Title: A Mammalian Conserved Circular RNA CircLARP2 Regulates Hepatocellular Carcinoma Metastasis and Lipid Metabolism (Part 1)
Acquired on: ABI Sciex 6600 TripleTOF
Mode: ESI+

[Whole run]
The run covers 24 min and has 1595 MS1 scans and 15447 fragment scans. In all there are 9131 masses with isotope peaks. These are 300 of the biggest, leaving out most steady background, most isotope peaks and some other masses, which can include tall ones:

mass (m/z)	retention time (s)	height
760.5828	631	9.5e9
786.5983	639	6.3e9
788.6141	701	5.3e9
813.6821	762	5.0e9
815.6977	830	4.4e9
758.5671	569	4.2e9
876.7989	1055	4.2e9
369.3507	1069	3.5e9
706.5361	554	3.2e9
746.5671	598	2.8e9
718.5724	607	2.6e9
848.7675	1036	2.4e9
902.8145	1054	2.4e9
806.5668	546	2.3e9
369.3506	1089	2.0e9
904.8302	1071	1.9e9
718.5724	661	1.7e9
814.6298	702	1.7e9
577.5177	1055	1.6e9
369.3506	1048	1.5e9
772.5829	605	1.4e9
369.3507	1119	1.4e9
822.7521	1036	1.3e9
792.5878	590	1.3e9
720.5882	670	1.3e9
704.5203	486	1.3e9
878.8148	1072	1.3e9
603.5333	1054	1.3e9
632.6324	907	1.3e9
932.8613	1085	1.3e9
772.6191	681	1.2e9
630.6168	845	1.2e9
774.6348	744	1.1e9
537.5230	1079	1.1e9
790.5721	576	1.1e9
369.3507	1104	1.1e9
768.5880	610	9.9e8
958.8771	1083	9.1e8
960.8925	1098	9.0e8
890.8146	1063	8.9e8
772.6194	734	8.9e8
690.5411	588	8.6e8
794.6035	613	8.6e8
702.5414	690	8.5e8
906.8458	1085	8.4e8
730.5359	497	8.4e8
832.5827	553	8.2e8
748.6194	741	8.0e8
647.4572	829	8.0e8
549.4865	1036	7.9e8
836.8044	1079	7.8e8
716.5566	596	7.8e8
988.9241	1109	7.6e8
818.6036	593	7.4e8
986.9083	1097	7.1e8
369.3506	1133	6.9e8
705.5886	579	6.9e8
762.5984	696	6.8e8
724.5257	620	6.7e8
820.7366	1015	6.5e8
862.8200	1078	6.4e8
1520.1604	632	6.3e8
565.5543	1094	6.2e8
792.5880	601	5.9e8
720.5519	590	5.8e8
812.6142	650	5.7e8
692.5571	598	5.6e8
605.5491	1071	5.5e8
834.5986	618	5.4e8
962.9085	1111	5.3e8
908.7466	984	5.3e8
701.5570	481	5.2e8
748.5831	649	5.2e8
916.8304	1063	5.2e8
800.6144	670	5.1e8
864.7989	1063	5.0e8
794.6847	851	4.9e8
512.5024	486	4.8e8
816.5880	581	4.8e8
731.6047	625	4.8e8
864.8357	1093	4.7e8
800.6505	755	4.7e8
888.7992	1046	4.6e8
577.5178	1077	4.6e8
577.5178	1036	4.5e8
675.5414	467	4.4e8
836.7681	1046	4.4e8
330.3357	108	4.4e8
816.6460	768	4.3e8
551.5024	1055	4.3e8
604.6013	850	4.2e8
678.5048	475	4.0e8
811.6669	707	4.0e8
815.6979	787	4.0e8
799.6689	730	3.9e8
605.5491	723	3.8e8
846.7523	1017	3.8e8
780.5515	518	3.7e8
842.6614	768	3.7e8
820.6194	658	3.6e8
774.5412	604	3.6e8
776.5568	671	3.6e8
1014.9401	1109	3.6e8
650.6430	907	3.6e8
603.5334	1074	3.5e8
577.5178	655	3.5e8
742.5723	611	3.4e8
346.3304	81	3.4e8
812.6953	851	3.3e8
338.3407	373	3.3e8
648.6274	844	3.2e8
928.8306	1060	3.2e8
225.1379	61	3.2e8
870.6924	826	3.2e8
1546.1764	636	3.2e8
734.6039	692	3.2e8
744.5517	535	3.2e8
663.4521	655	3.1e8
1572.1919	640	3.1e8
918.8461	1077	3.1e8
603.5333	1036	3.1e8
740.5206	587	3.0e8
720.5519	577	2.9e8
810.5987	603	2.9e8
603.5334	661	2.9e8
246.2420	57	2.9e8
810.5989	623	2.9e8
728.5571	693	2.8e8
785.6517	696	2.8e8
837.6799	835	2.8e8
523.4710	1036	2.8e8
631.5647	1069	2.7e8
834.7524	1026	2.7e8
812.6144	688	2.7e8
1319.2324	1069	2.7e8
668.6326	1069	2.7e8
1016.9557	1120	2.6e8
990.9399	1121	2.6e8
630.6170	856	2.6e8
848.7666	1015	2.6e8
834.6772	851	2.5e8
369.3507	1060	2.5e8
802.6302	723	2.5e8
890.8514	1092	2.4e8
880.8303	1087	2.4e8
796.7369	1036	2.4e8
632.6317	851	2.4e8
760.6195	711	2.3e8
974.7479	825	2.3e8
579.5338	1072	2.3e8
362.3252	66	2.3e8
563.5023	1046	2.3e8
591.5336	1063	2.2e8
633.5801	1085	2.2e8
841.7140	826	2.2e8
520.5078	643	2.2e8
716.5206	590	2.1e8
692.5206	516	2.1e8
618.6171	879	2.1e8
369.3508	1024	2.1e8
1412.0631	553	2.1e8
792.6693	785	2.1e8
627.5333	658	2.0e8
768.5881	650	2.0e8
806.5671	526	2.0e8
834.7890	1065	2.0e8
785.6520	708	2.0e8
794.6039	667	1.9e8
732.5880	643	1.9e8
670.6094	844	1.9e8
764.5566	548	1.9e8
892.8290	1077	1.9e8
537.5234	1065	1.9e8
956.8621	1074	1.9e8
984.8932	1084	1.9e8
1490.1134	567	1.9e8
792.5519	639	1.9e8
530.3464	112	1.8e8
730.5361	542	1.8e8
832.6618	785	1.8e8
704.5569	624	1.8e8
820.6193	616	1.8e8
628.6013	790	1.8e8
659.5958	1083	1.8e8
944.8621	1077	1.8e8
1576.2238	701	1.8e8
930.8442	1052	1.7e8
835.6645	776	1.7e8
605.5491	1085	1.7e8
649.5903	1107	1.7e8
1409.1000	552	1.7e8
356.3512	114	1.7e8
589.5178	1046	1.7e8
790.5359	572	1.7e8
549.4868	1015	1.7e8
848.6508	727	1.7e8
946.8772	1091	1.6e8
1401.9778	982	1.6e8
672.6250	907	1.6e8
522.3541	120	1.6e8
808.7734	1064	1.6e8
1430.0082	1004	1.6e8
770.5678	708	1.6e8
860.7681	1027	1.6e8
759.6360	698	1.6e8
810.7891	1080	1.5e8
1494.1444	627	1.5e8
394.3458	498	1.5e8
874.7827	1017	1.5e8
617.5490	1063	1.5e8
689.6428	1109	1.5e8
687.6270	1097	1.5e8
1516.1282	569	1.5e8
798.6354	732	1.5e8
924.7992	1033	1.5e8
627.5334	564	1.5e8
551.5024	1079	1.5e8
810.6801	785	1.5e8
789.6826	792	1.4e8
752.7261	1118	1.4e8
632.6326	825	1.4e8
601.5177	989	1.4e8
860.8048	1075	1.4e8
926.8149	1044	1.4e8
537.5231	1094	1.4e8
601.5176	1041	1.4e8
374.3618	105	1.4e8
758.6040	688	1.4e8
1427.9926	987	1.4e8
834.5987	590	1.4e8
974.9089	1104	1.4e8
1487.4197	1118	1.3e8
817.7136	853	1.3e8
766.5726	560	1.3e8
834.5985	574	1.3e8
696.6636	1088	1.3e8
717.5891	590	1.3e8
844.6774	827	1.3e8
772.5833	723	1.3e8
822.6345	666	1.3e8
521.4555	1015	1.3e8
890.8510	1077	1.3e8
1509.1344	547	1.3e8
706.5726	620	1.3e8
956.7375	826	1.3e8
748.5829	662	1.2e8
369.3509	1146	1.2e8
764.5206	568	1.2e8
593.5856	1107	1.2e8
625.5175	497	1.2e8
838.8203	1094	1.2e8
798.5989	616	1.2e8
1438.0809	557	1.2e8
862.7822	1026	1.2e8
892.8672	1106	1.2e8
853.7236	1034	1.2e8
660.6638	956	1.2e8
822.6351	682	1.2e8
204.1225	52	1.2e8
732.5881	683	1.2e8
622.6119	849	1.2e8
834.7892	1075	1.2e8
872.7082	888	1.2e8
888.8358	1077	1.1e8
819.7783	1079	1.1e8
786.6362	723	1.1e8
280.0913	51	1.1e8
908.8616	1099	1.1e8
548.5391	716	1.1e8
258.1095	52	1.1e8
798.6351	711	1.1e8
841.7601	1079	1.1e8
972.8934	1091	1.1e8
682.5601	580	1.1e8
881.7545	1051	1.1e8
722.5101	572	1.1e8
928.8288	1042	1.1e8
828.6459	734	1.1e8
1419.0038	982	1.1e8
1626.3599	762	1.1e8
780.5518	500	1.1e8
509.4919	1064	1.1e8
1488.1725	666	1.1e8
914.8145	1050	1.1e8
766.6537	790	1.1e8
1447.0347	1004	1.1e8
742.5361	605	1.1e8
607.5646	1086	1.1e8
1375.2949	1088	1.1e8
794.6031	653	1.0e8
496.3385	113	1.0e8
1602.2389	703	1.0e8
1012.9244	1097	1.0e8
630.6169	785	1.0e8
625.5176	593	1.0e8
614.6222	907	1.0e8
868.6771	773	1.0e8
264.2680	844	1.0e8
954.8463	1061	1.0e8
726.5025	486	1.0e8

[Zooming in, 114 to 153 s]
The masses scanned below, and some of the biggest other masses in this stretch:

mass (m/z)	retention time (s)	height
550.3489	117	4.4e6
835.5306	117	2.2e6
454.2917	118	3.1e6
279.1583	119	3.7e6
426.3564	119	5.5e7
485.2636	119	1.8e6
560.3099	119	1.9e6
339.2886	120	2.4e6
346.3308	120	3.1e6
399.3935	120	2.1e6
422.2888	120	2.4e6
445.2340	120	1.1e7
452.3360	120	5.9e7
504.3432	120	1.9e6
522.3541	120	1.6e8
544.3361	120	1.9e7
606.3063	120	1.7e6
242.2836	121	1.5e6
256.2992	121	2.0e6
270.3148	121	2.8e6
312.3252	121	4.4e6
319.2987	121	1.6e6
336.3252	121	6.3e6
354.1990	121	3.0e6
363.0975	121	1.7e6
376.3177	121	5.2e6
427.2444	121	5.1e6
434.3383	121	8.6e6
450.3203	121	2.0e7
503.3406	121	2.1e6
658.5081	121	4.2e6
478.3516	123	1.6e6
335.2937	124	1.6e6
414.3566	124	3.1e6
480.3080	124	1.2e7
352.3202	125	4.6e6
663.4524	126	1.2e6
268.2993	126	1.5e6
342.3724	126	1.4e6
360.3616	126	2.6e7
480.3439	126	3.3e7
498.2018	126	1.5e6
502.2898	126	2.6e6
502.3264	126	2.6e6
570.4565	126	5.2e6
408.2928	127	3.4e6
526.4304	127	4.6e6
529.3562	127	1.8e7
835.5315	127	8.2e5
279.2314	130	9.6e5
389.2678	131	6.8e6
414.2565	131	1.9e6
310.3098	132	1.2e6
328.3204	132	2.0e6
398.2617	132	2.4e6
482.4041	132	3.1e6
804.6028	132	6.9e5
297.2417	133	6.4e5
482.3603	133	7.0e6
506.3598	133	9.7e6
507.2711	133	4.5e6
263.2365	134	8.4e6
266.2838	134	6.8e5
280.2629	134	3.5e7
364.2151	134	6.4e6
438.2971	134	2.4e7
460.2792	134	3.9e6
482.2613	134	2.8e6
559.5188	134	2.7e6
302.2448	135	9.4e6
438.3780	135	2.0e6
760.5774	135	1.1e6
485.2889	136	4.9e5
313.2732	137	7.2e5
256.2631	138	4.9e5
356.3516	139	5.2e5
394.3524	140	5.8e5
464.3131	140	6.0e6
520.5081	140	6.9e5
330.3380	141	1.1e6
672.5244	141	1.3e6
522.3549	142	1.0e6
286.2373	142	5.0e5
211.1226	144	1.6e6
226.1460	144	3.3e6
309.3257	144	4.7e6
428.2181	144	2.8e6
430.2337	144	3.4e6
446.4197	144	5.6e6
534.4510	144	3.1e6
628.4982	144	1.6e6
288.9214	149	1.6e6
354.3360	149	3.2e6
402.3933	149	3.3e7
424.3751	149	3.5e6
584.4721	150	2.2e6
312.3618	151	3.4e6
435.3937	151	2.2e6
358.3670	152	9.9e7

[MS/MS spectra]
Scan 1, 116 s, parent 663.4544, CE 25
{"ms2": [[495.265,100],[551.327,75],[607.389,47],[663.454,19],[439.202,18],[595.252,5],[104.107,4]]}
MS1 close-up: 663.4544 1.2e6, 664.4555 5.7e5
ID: Ion formula C42H64O4P+; adduct and structure open.

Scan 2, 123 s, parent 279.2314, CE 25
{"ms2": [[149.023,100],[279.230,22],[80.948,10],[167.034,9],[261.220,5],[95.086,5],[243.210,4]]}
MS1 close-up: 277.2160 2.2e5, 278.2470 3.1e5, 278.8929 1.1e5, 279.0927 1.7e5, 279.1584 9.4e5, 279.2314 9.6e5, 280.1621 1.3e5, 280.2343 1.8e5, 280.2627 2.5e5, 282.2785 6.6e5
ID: Ion formula C18H31O2+; adduct and structure open. Much of the strong signal is not assigned to this ion. The spectrum may be mixed.

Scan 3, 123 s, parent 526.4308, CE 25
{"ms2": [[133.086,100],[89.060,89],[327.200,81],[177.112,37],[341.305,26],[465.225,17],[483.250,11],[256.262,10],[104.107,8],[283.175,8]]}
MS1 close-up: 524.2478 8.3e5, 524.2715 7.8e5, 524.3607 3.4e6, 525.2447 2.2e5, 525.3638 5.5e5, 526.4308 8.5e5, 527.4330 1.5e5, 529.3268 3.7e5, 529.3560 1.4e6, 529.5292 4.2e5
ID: Likely formula C27H56O8 ([M+NH4]+, ion C27H60NO8+).
Fragment ions:
m/z 327.200 C14H31O8+
m/z 283.175 C12H27O7+
Structure candidates for C27H56O8 [M+NH4]+, most likely first:
0.13 CCCCCCCCCCCCCOCCOCCOCCOCCOCCOCCOCCO
0.04 CCCCCCCCCCCC(C)OCCOCCOCCOCCOCCOCCOCCO (in silico)
0.83 not listed

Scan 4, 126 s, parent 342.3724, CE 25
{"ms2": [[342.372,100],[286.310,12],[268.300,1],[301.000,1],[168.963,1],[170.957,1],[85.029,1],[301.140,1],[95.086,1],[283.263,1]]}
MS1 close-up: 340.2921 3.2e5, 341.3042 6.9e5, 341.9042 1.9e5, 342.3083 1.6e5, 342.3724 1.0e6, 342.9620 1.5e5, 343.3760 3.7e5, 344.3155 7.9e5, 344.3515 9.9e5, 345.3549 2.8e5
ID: Ion formula probably C22H48NO+.
Fragment ions:
m/z 342.372 C22H48NO+ precursor
m/z 286.310 C18H40NO+
m/z 268.300 C18H38N+
m/z 95.086 C7H11+

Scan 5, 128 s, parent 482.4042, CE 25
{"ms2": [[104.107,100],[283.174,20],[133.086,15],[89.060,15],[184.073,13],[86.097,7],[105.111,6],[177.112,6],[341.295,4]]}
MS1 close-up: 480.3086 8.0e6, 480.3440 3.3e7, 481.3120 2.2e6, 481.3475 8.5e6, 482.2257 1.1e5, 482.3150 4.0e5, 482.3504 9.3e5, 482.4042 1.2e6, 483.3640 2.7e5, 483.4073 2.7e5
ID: Ion formula probably C25H56NO7+. The spectrum may be mixed.
Fragment ions:
m/z 283.174 C12H27O7+

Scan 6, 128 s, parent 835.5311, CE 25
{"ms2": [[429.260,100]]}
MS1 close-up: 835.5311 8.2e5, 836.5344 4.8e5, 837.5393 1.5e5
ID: Ion formula probably C48H76NaO10+.

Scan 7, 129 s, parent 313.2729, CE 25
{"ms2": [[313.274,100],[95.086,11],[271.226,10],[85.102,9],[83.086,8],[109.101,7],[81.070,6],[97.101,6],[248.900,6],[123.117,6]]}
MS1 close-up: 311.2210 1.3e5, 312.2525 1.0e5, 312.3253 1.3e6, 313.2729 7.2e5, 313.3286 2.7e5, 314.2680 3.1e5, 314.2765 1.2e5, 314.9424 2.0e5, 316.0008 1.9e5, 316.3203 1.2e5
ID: A weak lead: MG 16:0, C19H38O4, [M+H-H2O]+.
Fragment ions:
m/z 313.274 C19H37O3+ precursor
m/z 271.226 C16H31O3+
m/z 123.117 C9H15+
m/z 109.101 C8H13+
m/z 97.101 C7H13+
m/z 95.086 C7H11+
m/z 85.102 C6H13+
m/z 83.086 C6H11+
m/z 81.070 C6H9+

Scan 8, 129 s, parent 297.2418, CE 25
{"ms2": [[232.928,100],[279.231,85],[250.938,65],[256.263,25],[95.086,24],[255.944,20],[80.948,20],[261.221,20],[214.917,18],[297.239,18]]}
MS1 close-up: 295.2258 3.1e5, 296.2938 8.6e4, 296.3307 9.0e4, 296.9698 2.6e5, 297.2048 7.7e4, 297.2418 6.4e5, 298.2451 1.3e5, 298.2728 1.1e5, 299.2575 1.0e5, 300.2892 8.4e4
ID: Ion formula C18H33O3+; adduct and structure open.

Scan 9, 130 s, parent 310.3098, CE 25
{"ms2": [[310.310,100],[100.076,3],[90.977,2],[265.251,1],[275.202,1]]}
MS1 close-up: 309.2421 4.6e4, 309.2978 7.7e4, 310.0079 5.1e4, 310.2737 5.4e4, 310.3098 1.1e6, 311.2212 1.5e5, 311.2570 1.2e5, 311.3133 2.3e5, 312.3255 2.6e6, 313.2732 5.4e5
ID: Ion formula probably C20H40NO+.

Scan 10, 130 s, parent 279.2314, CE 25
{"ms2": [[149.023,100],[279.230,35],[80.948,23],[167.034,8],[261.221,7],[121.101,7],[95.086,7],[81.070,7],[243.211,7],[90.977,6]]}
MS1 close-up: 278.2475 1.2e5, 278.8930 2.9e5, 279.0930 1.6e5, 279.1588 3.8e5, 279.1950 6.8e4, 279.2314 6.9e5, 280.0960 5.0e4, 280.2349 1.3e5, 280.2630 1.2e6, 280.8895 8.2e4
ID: Ion formula C18H31O2+; adduct and structure open. Much of the strong signal is not assigned to this ion. The spectrum may be mixed.

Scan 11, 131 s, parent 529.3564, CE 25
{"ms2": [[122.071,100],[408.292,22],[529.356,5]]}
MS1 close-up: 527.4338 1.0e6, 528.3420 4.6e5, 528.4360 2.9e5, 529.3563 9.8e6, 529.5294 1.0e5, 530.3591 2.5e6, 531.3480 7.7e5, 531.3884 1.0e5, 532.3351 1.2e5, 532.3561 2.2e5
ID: Likely formula C30H49N4O2S ([M]+, ion C30H49N4O2S+).
Fragment ions:
m/z 529.356 C30H49N4O2S+ precursor
m/z 122.071 C6H8N3+
Structure candidates for C30H49N4O2S [M]+, most likely first:
0.14 CCCCCCCCC=CCCCCCCCC(=O)OCCc1sc[n+](Cc2cnc(C)nc2N)c1C (in silico)
0.86 not listed

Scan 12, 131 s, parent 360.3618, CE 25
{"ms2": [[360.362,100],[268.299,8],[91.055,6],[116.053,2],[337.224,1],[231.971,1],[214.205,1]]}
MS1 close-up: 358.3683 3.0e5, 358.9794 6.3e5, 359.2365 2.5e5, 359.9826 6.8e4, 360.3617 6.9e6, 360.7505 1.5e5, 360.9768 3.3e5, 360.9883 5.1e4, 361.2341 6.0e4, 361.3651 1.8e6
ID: [M]+ of C25H46N: Cetalkonium, CCCCCCCCCCCCCCCC[N+](C)(C)Cc1ccccc1, or an isomer much like it. Class: Benzene and substituted derivatives.
Fragment ions:
m/z 360.362 C25H46N+ precursor
m/z 268.299 C18H38N+
m/z 91.055 C7H7+

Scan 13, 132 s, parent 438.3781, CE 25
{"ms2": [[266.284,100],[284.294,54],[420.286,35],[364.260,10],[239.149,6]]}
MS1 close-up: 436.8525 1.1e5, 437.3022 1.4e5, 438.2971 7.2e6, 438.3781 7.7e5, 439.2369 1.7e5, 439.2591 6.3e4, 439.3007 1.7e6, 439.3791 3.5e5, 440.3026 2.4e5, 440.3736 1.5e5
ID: Ion formula probably C23H52NO6+. The call may need more than this one scan. The spectrum may be mixed.

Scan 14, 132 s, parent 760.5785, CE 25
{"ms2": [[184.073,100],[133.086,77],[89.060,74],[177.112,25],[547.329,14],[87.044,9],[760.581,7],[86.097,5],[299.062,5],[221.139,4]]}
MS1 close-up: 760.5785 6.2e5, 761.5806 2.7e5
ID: Fragments with one fitting formula: 133.086 C6H13O3+, 89.060 C4H9O2+, 87.044 C4H7O2+, 86.097 C5H12N+. Commonly read as 133.086 (polyethylene glycol unit), 89.060 (polyethylene glycol unit), though other structures fit. Formula: undetermined. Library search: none.

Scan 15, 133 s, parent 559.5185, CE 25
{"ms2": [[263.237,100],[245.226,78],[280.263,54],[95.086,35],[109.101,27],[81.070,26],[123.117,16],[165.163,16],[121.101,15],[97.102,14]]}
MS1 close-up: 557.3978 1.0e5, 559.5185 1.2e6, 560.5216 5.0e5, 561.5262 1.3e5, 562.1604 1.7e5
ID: Ion formula C36H67N2O2+; adduct and structure open.
Fragment ions:
m/z 280.263 C18H34NO+
m/z 263.237 C18H31O+
m/z 245.226 C18H29+
m/z 165.163 C12H21+
m/z 123.117 C9H15+
m/z 121.101 C9H13+
m/z 109.101 C8H13+
m/z 97.102 C7H13+
m/z 95.086 C7H11+
m/z 81.070 C6H9+

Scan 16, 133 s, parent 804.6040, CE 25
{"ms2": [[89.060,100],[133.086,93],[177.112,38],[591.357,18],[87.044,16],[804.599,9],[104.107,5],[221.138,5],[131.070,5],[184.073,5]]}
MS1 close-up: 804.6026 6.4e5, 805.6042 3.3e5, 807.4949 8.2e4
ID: Ion formula probably C40H86NO14+.
Fragment ions:
m/z 804.599 C40H86NO14+ precursor
m/z 221.138 C10H21O5+
m/z 177.112 C8H17O4+
m/z 133.086 C6H13O3+
m/z 131.070 C6H11O3+
m/z 89.060 C4H9O2+
m/z 87.044 C4H7O2+
Structure candidates for C40H82O14 [M+NH4]+, most likely first:
0.42 CCCCCCCCCCCCCCOCCOCCOCCOCCOCCOCCOCCOCCOCCOCCOCCOCCOCCO
0.58 not listed

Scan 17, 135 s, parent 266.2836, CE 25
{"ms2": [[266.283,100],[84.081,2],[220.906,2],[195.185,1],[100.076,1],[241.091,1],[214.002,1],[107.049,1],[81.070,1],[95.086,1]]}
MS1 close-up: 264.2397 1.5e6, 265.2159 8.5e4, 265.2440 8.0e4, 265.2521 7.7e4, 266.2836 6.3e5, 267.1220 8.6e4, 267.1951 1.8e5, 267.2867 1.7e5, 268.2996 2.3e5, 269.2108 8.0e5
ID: Ion formula C18H36N+; adduct and structure open. May be an in-source fragment.

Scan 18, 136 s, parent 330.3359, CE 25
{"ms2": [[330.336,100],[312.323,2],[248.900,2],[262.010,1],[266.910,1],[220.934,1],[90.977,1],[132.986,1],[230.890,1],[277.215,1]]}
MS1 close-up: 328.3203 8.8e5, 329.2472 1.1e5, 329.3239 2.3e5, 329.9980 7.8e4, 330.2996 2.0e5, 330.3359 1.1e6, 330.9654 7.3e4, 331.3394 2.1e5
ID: Ion formula probably C20H44NO2+. This ion alone may not settle the call.

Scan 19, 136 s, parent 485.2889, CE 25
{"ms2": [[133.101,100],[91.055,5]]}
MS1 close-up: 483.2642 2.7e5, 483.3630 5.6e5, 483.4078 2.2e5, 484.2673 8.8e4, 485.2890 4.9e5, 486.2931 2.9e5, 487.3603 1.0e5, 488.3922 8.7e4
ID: Likely CCCc1ccc(C2OC(C(O)CO)C3OC(c4ccc(CCC)cc4)OC(CCC)C3O2)cc1 (C29H40O6, [M+H]+).
Fragment ions:
m/z 133.101 C10H13+
m/z 91.055 C7H7+ benzyl/tropylium
Structure candidates for C29H40O6 [M+H]+, most likely first:
0.86 CCCc1ccc(C2OC(C(O)CO)C3OC(c4ccc(CCC)cc4)OC(CCC)C3O2)cc1
0.14 not listed

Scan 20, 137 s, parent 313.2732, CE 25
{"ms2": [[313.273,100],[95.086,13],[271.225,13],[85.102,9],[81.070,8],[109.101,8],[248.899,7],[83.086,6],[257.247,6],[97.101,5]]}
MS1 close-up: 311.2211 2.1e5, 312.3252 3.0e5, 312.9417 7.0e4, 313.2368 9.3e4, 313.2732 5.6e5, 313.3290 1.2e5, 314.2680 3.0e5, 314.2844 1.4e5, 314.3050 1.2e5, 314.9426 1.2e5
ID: Probably MG 16:0, C19H38O4, as [M+H-H2O]+.
Fragment ions:
m/z 313.273 C19H37O3+ precursor
m/z 109.101 C8H13+
m/z 97.101 C7H13+
m/z 95.086 C7H11+
m/z 85.102 C6H13+
m/z 83.086 C6H11+
m/z 81.070 C6H9+

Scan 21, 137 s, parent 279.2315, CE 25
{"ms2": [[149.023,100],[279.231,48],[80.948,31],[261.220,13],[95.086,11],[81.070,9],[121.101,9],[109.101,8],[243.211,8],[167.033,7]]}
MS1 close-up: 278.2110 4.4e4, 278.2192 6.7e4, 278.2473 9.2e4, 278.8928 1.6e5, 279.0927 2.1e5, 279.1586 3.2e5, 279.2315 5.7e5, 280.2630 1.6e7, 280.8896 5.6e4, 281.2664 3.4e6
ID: Ion formula C18H31O2+; adduct and structure open. The spectrum may be mixed.

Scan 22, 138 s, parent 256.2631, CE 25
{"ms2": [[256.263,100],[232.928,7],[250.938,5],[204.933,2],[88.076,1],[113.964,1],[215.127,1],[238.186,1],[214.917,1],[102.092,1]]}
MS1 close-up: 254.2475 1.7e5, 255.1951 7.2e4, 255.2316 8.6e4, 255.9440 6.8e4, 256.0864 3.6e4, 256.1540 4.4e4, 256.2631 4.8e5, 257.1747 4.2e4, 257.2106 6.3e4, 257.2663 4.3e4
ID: Ion formula probably C16H34NO+. The call may need more than this one scan.

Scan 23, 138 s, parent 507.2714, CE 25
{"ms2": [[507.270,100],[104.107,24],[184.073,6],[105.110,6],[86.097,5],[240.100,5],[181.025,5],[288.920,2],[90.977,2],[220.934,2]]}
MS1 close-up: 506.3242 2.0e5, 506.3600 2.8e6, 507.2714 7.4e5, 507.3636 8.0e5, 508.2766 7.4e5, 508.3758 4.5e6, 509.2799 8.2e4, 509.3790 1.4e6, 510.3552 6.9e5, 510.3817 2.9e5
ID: Fragments with one fitting formula: 104.107 C5H14NO+, 86.097 C5H12N+. Commonly read as 104.107 (choline), though other structures fit. Formula: undetermined. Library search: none. The spectrum may be mixed.

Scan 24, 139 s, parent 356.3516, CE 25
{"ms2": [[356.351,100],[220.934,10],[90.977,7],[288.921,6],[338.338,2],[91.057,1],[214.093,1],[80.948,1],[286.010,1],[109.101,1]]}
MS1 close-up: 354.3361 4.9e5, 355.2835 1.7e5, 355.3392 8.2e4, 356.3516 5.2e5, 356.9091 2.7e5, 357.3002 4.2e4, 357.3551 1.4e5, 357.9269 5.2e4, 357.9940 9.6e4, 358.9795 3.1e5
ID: Ion formula probably C22H46NO2+.

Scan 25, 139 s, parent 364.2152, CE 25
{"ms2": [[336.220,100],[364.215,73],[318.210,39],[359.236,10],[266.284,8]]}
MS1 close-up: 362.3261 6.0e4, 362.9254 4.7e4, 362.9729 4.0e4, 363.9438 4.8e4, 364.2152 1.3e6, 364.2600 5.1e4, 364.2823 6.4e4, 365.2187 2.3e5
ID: Losses from the precursor: CO to 336.220, CH2O2 to 318.210. Ranked ion formulas (unconfirmed): C17H34NO5S+ 0.41. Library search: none.

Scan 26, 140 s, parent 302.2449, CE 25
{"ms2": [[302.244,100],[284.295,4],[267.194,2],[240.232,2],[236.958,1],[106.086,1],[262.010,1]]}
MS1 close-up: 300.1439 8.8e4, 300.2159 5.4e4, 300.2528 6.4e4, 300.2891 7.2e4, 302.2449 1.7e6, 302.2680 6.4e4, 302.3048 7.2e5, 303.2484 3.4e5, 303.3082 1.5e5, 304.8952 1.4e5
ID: Ion formula C18H33NNaO+; adduct and structure open. This ion alone may not settle the call.

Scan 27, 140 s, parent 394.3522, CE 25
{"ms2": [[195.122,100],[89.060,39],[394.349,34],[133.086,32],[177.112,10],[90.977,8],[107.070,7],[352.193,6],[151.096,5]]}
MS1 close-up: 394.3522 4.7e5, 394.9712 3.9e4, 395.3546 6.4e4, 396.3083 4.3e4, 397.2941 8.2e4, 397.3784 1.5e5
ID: Likely formula C21H44O5 ([M+NH4]+, ion C21H48NO5+).
Fragment ions:
m/z 394.349 C21H48NO5+ precursor
m/z 195.122 C8H19O5+
m/z 151.096 C6H15O4+
m/z 107.070 C4H11O3+
Structure candidates for C21H44O5 [M+NH4]+, most likely first:
0.13 2-[2-[2-(2-tridecoxyethoxy)ethoxy]ethoxy]ethanol, CCCCCCCCCCCCCOCCOCCOCCOCCO
0.06 2-[2-[2-(2-tridecan-7-yloxyethoxy)ethoxy]ethoxy]ethanol, CCCCCCC(CCCCCC)OCCOCCOCCOCCO
0.04 CCCCCCCCCCCC(C)OCCOCCOCCOCCO (in silico)
0.77 not listed

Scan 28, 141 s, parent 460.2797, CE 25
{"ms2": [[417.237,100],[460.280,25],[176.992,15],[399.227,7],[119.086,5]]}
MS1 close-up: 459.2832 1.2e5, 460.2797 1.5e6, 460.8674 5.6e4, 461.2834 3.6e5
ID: A weak lead: LPE O-16:1, C21H44NO6P, [M+Na]+.
Fragment ions:
m/z 460.280 C21H44NNaO6P+ precursor
m/z 417.237 C19H39NaO6P+
m/z 399.227 C19H37NaO5P+
m/z 176.992 C3H7NaO5P+
m/z 119.086 C9H11+

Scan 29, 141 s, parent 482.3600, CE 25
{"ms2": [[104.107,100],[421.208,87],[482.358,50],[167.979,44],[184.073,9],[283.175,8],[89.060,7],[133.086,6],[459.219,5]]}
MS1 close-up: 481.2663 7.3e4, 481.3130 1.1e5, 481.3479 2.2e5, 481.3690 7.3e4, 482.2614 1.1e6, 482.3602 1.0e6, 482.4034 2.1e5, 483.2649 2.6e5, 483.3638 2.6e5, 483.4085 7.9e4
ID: Probably LPC O-16:0, C24H52NO6P, as [M+H]+. The spectrum may be mixed.

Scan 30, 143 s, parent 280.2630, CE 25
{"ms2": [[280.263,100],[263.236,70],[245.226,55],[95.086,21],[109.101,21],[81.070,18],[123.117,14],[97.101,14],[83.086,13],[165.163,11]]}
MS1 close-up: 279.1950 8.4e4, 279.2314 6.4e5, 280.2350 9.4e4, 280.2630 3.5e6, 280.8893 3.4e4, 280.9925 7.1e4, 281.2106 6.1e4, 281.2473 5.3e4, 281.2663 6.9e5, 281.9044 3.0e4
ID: Elutes with scan 26, and the two masses fit one molecule, C18H33NO, as [M+Na]+ there and [M+H]+ here. The ion is then C18H34NO+.
Fragment ions:
m/z 280.263 C18H34NO+ precursor
m/z 263.236 C18H31O+
m/z 245.226 C18H29+
m/z 165.163 C12H21+
m/z 123.117 C9H15+
m/z 109.101 C8H13+
m/z 97.101 C7H13+
m/z 95.086 C7H11+
m/z 83.086 C6H11+
m/z 81.070 C6H9+

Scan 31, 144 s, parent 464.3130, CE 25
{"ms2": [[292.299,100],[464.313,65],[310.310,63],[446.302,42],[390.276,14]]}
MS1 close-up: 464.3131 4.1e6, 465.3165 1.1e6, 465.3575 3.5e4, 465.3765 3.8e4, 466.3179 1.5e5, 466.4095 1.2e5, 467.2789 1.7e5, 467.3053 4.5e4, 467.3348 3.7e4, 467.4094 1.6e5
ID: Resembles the [M+H]+ spectrum of LPE O-16:1 (m/z 438.2979); the precursor differs by +C2H2. (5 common, 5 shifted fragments) Formula C23H46NO6P, [M+H]+. Reads as C2H2 more (two carbons and a double bond).
Fragment ions:
m/z 464.313 C23H47NO6P+ precursor
m/z 446.302 C23H45NO5P+
m/z 310.310 C20H40NO+
m/z 292.299 C20H38N+

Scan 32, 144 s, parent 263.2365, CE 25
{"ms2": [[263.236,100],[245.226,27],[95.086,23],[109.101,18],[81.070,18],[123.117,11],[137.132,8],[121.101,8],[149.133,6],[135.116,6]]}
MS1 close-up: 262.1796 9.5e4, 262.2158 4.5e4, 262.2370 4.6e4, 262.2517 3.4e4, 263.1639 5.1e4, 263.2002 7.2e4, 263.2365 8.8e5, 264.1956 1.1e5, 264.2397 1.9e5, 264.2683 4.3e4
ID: Ion formula C18H31O+; adduct and structure open.
Fragment ions:
m/z 263.236 C18H31O+ precursor
m/z 245.226 C18H29+
m/z 149.133 C11H17+
m/z 137.132 C10H17+
m/z 135.116 C10H15+
m/z 123.117 C9H15+
m/z 121.101 C9H13+
m/z 109.101 C8H13+
m/z 95.086 C7H11+
m/z 81.070 C6H9+

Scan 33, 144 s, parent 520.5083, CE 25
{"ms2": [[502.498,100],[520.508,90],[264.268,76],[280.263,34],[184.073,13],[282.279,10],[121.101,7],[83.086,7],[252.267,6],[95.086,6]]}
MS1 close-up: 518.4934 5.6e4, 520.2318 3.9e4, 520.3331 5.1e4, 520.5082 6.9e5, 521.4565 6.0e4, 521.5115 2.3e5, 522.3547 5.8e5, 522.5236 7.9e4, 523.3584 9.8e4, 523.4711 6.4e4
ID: The fragments point to ceramide: Cer 18:1;O2/16:0, C34H67NO3, [M+H-H2O]+.
Fragment ions:
m/z 520.508 C34H66NO2+ precursor
m/z 502.498 C34H64NO+
m/z 282.279 C18H36NO+
m/z 280.263 C18H34NO+
m/z 264.268 C18H34N+
m/z 121.101 C9H13+
m/z 95.086 C7H11+
m/z 83.086 C6H11+

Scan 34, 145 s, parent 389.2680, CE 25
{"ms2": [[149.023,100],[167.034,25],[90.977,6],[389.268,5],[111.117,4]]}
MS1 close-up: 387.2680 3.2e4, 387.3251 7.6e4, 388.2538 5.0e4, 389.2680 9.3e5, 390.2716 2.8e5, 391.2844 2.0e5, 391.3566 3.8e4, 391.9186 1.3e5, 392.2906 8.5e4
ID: Ion formula C24H37O4+; adduct and structure open. Class: Benzene and substituted derivatives.
Fragment ions:
m/z 389.268 C24H37O4+ precursor
m/z 167.034 C8H7O4+
m/z 149.023 C8H5O3+
m/z 111.117 C8H15+

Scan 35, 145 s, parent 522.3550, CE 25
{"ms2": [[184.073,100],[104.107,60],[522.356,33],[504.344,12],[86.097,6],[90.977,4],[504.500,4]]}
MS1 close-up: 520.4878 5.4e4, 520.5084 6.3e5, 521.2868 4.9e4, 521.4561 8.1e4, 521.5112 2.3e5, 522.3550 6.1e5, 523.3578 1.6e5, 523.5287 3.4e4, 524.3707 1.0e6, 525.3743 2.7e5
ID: Lipid: LPC 18:1 (C26H52NO7P, [M+H]+). Double-bond position and branching are not determined.
Fragment ions:
m/z 522.356 C26H53NO7P+ precursor
m/z 504.344 C26H51NO6P+
m/z 184.073 C5H15NO4P+
m/z 104.107 C5H14NO+
m/z 86.097 C5H12N+

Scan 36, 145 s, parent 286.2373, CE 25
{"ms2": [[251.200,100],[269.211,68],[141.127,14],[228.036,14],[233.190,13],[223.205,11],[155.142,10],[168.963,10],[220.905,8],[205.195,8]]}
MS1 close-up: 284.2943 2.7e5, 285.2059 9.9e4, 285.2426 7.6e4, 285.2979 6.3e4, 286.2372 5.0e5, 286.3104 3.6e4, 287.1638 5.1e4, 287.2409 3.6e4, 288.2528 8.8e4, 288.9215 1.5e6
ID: Likely formula C16H28O3 ([M+NH4]+, ion C16H32NO3+).
Fragment ions:
m/z 269.211 C16H29O3+
m/z 251.200 C16H27O2+
m/z 233.190 C16H25O+
m/z 223.205 C15H27O+
m/z 205.195 C15H25+
m/z 155.142 C10H19O+
m/z 141.127 C9H17O+

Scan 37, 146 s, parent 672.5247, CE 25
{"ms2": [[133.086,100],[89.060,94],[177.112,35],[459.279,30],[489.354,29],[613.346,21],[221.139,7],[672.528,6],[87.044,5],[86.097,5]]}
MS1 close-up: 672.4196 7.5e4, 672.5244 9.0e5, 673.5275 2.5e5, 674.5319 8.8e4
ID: Likely formula C34H70O11 ([M+NH4]+, ion C34H74NO11+).
Fragment ions:
m/z 672.528 C34H74NO11+ precursor
m/z 459.279 C20H43O11+
m/z 221.139 C10H21O5+
m/z 177.112 C8H17O4+
m/z 133.086 C6H13O3+
m/z 89.060 C4H9O2+
m/z 87.044 C4H7O2+
Structure candidates for C34H70O11 [M+NH4]+, most likely first:
0.28 CCCCCCCCCCCCCCOCCOCCOCCOCCOCCOCCOCCOCCOCCOCCO
0.05 CCCCCCCCCCCCC(C)OCCOCCOCCOCCOCCOCCOCCOCCOCCOCCO (in silico)
0.67 not listed

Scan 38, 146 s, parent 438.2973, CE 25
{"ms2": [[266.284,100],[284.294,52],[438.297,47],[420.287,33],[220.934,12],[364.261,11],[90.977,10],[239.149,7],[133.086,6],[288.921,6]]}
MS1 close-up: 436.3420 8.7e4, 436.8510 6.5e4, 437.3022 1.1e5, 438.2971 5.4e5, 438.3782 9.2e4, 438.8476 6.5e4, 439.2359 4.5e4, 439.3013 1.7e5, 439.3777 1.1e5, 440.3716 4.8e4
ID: Comes out with scan 28, and the two masses fit one molecule, C21H44NO6P, as [M+Na]+ there and [M+H]+ here. Tentative: LPE O-16:1 (C21H44NO6P, [M+H]+).
Fragment ions:
m/z 438.297 C21H45NO6P+ precursor
m/z 420.287 C21H43NO5P+
m/z 364.261 C18H39NO4P+
m/z 284.294 C18H38NO+
m/z 266.284 C18H36N+

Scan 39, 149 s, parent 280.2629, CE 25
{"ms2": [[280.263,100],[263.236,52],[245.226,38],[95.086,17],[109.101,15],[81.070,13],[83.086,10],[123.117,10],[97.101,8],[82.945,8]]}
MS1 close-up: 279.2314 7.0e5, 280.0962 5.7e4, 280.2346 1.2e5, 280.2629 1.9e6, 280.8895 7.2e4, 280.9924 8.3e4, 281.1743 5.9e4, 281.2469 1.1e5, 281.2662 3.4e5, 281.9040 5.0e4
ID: Comes out with scan 26, and the two masses fit one molecule, C18H33NO, as [M+Na]+ there and [M+H]+ here. That would make the ion C18H34NO+.
Fragment ions:
m/z 280.263 C18H34NO+ precursor
m/z 263.236 C18H31O+
m/z 245.226 C18H29+
m/z 123.117 C9H15+
m/z 109.101 C8H13+
m/z 97.101 C7H13+
m/z 95.086 C7H11+
m/z 83.086 C6H11+
m/z 81.070 C6H9+

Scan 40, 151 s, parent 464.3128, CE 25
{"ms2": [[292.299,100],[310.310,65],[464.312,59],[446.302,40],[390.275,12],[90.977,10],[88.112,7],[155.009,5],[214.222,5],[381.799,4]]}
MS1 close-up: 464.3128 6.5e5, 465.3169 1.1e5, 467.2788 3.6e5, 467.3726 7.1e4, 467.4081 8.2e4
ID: [M+H]+ of LPE O-18:2, C23H46NO6P.
Fragment ions:
m/z 464.312 C23H47NO6P+ precursor
m/z 446.302 C23H45NO5P+
m/z 310.310 C20H40NO+
m/z 292.299 C20H38N+
m/z 88.112 C5H14N+

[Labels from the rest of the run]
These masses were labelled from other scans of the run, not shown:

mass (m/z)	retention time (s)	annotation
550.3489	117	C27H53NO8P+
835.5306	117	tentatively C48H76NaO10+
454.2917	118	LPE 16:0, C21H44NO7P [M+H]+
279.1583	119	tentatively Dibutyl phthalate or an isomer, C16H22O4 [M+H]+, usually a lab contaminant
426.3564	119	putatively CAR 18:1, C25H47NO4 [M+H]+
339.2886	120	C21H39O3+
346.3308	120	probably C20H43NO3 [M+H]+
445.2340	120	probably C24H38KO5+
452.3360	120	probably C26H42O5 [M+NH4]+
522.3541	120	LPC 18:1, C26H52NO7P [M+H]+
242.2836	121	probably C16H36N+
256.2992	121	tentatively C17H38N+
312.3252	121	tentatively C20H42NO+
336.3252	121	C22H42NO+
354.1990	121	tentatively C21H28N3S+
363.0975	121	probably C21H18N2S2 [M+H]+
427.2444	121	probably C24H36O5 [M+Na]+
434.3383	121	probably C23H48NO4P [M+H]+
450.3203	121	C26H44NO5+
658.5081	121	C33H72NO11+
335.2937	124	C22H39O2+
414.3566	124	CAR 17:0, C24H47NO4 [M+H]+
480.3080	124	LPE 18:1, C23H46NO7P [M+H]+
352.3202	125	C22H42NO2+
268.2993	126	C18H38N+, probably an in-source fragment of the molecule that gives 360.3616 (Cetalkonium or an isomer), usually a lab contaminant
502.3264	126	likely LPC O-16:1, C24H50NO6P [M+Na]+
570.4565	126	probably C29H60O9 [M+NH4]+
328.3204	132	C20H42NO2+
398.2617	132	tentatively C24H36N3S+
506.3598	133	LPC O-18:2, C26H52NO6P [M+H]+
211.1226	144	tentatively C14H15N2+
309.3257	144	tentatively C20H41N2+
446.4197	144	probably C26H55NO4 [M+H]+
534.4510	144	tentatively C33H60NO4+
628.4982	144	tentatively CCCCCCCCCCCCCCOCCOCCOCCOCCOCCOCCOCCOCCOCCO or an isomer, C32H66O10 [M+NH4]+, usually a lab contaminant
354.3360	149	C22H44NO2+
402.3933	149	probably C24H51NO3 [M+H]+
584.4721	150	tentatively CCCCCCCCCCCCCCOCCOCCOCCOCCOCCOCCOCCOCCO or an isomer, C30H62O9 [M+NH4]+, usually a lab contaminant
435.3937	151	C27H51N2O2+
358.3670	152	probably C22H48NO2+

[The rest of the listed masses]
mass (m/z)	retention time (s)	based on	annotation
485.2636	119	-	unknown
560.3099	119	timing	probably [M+K]+ of the molecule that gives 522.3541 (LPC 18:1)
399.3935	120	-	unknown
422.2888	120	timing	probably [M+NH4]+ of the molecule that gives 427.2444 (C24H36O5)
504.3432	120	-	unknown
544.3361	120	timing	probably [M+Na]+ of the molecule that gives 522.3541 (LPC 18:1)
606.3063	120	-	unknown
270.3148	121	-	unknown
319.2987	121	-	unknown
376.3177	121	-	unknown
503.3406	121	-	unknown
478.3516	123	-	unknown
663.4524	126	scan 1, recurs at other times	probably C42H64O4P+ (perhaps background, or a peak's tail)
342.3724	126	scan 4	tentatively C22H48NO+
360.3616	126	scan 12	Cetalkonium or an isomer, C25H46N [M]+, usually a lab contaminant
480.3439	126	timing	probably [M+H]+ of the molecule that gives 502.3264 (likely LPC O-16:1)
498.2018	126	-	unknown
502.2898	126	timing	probably [M+Na]+ of the molecule that gives 480.3080 (LPE 18:1)
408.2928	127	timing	probably an in-source fragment of the molecule that gives 529.3562 (C30H49N4O2S)
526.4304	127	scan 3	probably C27H56O8 [M+NH4]+
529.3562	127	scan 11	probably C30H49N4O2S [M]+
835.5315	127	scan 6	tentatively C48H76NaO10+
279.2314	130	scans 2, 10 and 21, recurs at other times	probably C18H31O2+ (the spectrum may be mixed) (perhaps background, or a peak's tail)
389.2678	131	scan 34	C24H37O4+
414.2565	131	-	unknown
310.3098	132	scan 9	tentatively C20H40NO+
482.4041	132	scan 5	tentatively C25H56NO7+ (the spectrum may be mixed)
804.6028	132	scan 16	tentatively C40H86NO14+
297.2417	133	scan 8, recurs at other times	probably C18H33O3+ (perhaps background, or a peak's tail)
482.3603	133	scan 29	likely LPC O-16:0, C24H52NO6P [M+H]+ (the spectrum may be mixed)
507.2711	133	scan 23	unknown
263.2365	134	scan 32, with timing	probably [M+H-NH3]+ of the molecule that gives 280.2629 (C18H33NO)
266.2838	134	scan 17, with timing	C18H36N+, probably an in-source fragment of the molecule that gives 438.2971 (tentatively LPE O-16:1 or an isomer)
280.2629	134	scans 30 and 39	C18H34NO+, which with 302.2448, 559.5188 and 263.2365 fits [M+H]+ of C18H33NO
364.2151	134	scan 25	unknown
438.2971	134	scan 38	tentatively LPE O-16:1 or an isomer, C21H44NO6P [M+H]+
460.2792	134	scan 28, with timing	probably [M+Na]+ of the molecule that gives 438.2971 (tentatively LPE O-16:1 or an isomer)
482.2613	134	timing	probably [M+2Na-H]+ of the molecule that gives 438.2971 (tentatively LPE O-16:1 or an isomer)
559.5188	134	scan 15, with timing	probably [2M+H]+ of the molecule that gives 280.2629 (C18H33NO)
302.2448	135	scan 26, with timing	probably [M+Na]+ of the molecule that gives 280.2629 (C18H33NO)
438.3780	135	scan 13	tentatively C23H52NO6+ (the spectrum may be mixed)
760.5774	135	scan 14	unknown
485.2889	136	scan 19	likely CCCc1ccc(C2OC(C(O)CO)C3OC(c4ccc(CCC)cc4)OC(CCC)C3O2)cc1, C29H40O6 [M+H]+
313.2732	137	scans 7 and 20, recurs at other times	likely MG 16:0, C19H38O4 [M+H-H2O]+ (perhaps background, or a peak's tail)
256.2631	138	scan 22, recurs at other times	tentatively C16H34NO+ (perhaps background, or a peak's tail)
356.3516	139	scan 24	tentatively C22H46NO2+
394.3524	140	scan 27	probably C21H44O5 [M+NH4]+
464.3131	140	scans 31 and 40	LPE O-18:2, C23H46NO6P [M+H]+
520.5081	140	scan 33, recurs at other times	Cer 18:1;O2/16:0, C34H67NO3 [M+H-H2O]+ (perhaps background, or a peak's tail)
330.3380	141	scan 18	tentatively C20H44NO2+
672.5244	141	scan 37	probably C34H70O11 [M+NH4]+
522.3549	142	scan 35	LPC 18:1, C26H52NO7P [M+H]+
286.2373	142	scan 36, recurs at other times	probably C16H28O3 [M+NH4]+ (perhaps background, or a peak's tail)
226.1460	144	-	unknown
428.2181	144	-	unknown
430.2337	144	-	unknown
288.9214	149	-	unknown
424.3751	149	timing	probably [M+Na]+ of the molecule that gives 402.3933 (C24H51NO3)
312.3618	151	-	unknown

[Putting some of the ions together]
- At 120 s, 3 masses probably come from one molecule, LPC 18:1 (C26H52NO7P): 522.3541 [M+H]+, 544.3361 [M+Na]+ and 560.3099 [M+K]+.
- At 121 s, 2 masses probably come from one molecule, C24H36O5: 427.2444 [M+Na]+ and 422.2888 [M+NH4]+.
- At 124 s, 2 masses probably come from one molecule, LPE 18:1 (C23H46NO7P): 480.3080 [M+H]+ and 502.2898 [M+Na]+.
- At 126 s, 2 masses probably come from one molecule, Cetalkonium or an isomer (C25H46N), usually a lab contaminant: 360.3616 [M]+ and 268.2993 fragment.
- At 126 s, 2 masses probably come from one molecule, likely LPC O-16:1 (C24H50NO6P): 502.3264 [M+Na]+ and 480.3439 [M+H]+.
- At 127 s, 2 masses probably come from one molecule, C30H49N4O2S: 529.3562 [M]+ and 408.2928 fragment.
- At 134 s, 4 masses probably come from one molecule, tentatively LPE O-16:1 or an isomer (C21H44NO6P): 438.2971 [M+H]+, 460.2792 [M+Na]+, 482.2613 [M+2Na-H]+ and 266.2838 fragment.
- At 134 s, 4 masses probably come from one molecule, C18H33NO: 280.2629 [M+H]+, 302.2448 [M+Na]+, 559.5188 [2M+H]+ and 263.2365 [M+H-NH3]+.
- At 149 s, 2 masses probably come from one molecule, C24H51NO3: 402.3933 [M+H]+ and 424.3751 [M+Na]+.